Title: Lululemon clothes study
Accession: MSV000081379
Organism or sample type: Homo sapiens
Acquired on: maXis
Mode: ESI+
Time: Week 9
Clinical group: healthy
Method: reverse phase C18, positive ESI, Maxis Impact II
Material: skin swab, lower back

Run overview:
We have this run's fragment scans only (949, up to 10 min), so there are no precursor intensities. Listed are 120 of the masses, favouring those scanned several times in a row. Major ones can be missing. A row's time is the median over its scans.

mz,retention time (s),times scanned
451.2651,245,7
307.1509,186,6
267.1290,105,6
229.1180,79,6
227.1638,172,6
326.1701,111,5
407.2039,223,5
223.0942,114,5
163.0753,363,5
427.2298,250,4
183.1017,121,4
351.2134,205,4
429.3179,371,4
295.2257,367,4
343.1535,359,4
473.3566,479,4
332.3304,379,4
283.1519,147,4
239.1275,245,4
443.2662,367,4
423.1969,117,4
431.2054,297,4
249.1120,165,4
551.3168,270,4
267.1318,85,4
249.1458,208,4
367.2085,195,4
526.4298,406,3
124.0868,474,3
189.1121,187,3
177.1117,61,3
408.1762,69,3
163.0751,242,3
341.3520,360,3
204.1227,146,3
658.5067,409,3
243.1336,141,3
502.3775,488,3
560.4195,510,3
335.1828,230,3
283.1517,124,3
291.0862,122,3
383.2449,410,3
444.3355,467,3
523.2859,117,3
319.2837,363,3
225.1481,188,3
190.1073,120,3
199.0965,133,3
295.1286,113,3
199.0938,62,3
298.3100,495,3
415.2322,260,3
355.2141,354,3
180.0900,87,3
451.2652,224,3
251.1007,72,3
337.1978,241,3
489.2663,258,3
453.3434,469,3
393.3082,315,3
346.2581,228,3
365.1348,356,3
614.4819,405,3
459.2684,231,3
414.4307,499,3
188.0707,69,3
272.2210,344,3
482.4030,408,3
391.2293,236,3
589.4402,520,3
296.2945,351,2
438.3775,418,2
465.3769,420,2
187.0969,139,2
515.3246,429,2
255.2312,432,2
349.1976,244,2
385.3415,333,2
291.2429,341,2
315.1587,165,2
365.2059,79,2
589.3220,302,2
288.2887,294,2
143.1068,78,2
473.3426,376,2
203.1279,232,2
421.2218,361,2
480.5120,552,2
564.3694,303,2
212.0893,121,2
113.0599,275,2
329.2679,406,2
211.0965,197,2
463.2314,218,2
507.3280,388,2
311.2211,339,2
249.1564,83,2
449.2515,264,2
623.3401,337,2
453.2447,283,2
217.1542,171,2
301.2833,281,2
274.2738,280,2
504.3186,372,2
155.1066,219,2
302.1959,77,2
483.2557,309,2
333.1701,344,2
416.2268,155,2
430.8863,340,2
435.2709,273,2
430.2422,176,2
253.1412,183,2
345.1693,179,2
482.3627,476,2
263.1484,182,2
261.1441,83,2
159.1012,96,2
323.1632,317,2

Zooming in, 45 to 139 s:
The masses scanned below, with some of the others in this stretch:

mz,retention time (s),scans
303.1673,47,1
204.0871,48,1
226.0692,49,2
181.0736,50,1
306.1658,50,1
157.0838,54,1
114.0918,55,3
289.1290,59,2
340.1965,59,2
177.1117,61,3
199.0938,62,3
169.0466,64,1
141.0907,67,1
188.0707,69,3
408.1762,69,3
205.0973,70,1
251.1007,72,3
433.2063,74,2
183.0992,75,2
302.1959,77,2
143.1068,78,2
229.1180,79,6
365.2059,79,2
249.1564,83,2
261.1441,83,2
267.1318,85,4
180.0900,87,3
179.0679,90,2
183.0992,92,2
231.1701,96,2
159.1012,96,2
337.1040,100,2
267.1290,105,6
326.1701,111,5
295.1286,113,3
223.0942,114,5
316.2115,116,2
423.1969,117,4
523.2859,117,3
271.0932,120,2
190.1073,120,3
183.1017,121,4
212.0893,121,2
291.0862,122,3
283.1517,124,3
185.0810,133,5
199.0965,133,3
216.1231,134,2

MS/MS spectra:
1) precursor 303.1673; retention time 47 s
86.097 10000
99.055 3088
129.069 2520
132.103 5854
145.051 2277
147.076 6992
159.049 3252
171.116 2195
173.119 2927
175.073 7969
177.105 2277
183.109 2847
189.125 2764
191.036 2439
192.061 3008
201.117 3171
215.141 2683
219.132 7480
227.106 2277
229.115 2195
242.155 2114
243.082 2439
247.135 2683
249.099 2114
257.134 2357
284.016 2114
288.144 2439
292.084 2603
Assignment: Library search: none. Formula: undetermined. By mass alone: 86.097 C5H12N+.

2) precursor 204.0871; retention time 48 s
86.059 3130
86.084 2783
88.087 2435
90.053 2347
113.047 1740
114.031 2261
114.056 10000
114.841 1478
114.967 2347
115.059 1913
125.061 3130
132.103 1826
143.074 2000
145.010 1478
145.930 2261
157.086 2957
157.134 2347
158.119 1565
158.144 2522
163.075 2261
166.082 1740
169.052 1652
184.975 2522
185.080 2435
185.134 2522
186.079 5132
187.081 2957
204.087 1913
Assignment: Tentative composition C8H14NO5+.

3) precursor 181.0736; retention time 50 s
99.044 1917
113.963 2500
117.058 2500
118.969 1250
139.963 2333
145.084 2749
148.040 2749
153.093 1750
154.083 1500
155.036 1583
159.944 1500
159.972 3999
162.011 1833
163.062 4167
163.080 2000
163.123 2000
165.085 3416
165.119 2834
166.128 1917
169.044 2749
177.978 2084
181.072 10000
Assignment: Tentative composition C7H9N4O2+. A better scan would help confirm this. Some main peaks are unassigned, so the spectrum may be mixed.

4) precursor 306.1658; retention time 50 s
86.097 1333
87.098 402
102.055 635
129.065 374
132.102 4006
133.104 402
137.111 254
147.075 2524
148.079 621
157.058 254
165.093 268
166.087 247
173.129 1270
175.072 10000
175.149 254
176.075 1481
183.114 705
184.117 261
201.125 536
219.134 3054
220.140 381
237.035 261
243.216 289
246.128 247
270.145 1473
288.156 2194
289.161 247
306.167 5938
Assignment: C12H24N3O6+; most likely C12H23N3O6 as [M+H]+. No structure assigned. Class: Polypeptides.
Annotated peaks:
m/z 306.167 C12H24N3O6+ precursor
m/z 288.156 C12H22N3O5+ (H2O lost)
m/z 270.145 C12H20N3O4+ (2 H2O lost)
m/z 219.134 C9H19N2O4+ (C3H5NO2 lost)
m/z 201.125 C9H17N2O3+
m/z 183.114 C9H15N2O2+
m/z 175.072 C6H11N2O4+
m/z 173.129 C8H17N2O2+
m/z 147.075 C5H11N2O3+
m/z 132.102 C6H14NO2+
m/z 102.055 C4H8NO2+
m/z 86.097 C5H12N+

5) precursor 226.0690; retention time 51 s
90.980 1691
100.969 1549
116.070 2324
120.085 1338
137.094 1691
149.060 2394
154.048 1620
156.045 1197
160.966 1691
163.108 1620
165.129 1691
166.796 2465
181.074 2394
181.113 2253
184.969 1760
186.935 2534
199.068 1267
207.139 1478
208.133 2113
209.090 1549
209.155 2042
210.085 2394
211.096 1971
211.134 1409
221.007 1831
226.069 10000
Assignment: Tentative composition C8H13NNaO5+. This ion alone may not settle the call. Some main peaks are unassigned, so the spectrum may be mixed.

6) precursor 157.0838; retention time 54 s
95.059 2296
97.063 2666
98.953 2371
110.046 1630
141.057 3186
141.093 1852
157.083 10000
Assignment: Tentative composition C6H14NaO3+. A better scan would help confirm this.

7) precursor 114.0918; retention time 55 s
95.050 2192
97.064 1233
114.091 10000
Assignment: Composition C6H12NO+; not identified further.

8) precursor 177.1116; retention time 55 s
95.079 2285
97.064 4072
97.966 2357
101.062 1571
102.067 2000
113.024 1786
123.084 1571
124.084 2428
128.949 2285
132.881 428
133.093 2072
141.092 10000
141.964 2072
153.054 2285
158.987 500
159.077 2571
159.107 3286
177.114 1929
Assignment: Composition C8H17O4+; not identified further. A better scan would help confirm this.

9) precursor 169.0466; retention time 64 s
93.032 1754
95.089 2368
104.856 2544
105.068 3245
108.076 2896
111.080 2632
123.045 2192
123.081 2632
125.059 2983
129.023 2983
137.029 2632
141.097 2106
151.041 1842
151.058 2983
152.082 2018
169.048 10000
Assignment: Composition C6H10NaO4+; not identified further. This ion alone may not settle the call.

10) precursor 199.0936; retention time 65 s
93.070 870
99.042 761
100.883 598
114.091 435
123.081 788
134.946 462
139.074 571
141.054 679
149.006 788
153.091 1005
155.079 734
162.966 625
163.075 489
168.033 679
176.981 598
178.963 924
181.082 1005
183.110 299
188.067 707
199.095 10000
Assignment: Composition C8H16NaO4+; not identified further. This ion alone may not settle the call.

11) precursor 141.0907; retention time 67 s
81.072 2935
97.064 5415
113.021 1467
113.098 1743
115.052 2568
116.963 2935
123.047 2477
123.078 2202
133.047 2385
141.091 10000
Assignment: Tentative composition C8H13O2+.

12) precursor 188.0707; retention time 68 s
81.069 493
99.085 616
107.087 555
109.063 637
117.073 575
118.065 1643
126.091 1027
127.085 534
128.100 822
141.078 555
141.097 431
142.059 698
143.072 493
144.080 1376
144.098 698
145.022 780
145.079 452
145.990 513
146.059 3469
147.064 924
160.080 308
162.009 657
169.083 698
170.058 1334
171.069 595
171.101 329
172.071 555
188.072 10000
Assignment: Composition C11H10NO2+; not identified further.

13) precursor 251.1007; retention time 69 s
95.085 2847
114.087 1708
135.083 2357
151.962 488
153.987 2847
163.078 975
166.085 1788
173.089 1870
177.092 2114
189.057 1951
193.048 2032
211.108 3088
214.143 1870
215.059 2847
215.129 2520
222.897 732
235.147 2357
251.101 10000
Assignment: Composition C10H16N2NaO4+; not identified further. This ion alone may not settle the call.

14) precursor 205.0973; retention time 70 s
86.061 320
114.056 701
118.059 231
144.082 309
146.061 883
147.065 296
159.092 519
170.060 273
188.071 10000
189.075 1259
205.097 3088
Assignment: Composition C11H13N2O2+; not identified further. Class: Indoles and derivatives.
Annotated peaks:
m/z 205.097 C11H13N2O2+ precursor
m/z 188.071 C11H10NO2+ (NH3 lost)
m/z 159.092 C10H11N2+ (CH2O2 lost)
m/z 146.061 C9H8NO+ (C2H5NO lost)
m/z 114.056 C5H8NO2+ (C6H5N lost)

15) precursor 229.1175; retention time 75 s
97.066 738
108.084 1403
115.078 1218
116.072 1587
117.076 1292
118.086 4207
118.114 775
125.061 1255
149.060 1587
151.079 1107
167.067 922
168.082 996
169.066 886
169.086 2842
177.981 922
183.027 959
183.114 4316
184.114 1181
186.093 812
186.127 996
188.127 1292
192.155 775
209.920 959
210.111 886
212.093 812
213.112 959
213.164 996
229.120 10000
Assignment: Tentative composition C10H17N2O4+.

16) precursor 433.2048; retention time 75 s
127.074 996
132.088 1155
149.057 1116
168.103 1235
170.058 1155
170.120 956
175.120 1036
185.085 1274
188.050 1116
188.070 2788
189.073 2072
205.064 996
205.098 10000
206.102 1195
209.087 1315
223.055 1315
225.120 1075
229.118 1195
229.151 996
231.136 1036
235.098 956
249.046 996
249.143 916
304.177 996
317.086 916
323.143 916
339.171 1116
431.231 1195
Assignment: C21H29N4O6+; most likely C21H28N4O6 as [M+H]+. No structure assigned. A better scan would help confirm this.
Annotated peaks:
m/z 339.171 C20H23N2O3+ (CH6N2O3 lost)
m/z 323.143 C19H19N2O3+
m/z 317.086 C14H13N4O5+
m/z 249.143 C10H21N2O5+
m/z 229.118 C10H17N2O4+
m/z 225.120 C6H17N4O5+
m/z 209.087 C5H13N4O5+
m/z 205.098 C11H13N2O2+
m/z 205.064 C15H9O+
m/z 188.070 C11H10NO2+
m/z 168.103 C9H14NO2+
m/z 149.057 C4H9N2O4+

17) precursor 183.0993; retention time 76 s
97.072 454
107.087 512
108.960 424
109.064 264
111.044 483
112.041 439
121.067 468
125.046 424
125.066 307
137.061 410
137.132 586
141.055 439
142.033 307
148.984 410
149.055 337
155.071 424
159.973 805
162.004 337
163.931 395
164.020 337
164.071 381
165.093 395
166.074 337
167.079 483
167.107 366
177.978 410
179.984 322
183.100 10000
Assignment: Tentative composition C10H15O3+. A better scan would help confirm this.

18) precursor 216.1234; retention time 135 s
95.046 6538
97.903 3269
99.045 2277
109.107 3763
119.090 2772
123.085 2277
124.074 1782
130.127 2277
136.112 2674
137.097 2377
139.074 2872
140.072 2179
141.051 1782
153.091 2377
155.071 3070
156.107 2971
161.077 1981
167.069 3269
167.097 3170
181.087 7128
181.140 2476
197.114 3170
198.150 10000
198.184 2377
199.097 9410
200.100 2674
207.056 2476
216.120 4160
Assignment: Tentative composition C10H18NO4+.

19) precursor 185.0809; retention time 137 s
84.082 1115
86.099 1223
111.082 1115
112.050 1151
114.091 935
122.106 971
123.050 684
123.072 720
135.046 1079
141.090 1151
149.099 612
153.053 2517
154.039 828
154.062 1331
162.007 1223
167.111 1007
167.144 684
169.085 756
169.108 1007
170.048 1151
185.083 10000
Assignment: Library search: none. Formula: undetermined. Mass differences fit CH5N to 154.039, C2H2O3 to 111.082. By mass alone: 111.082 C7H11O+.

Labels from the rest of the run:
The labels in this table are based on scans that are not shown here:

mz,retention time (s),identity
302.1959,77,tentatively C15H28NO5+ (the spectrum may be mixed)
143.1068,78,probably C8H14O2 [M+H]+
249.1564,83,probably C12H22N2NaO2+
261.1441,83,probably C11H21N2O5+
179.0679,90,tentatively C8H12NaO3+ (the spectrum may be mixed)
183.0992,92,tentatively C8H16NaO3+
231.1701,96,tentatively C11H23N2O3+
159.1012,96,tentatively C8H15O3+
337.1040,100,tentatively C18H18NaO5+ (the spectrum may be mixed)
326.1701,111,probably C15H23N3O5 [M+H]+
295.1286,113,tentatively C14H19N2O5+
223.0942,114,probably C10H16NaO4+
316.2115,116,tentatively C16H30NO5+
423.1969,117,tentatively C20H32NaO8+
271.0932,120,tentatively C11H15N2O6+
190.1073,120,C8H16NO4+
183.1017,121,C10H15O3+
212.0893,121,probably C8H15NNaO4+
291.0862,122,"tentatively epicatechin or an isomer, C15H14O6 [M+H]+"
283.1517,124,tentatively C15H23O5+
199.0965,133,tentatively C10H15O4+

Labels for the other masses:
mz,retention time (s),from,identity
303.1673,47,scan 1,unassigned
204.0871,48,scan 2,tentatively C8H14NO5+
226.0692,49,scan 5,tentatively C8H13NNaO5+ (the spectrum may be mixed)
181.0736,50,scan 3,tentatively C7H9N4O2+ (the spectrum may be mixed)
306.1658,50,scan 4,probably C12H23N3O6 [M+H]+
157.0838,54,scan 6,tentatively C6H14NaO3+
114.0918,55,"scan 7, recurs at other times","probably C6H12NO+ (perhaps background, or a peak's tail)"
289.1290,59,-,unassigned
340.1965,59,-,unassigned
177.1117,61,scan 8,probably C8H17O4+
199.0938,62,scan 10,probably C8H16NaO4+
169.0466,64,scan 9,probably C6H10NaO4+
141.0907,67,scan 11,tentatively C8H13O2+
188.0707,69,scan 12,probably C11H10NO2+
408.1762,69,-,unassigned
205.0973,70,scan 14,C11H13N2O2+
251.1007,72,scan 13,probably C10H16N2NaO4+
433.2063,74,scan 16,probably C21H28N4O6 [M+H]+
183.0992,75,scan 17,tentatively C10H15O3+
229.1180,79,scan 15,tentatively C10H17N2O4+
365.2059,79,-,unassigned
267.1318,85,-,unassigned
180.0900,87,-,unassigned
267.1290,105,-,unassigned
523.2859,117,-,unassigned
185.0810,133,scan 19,unassigned
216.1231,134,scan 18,tentatively C10H18NO4+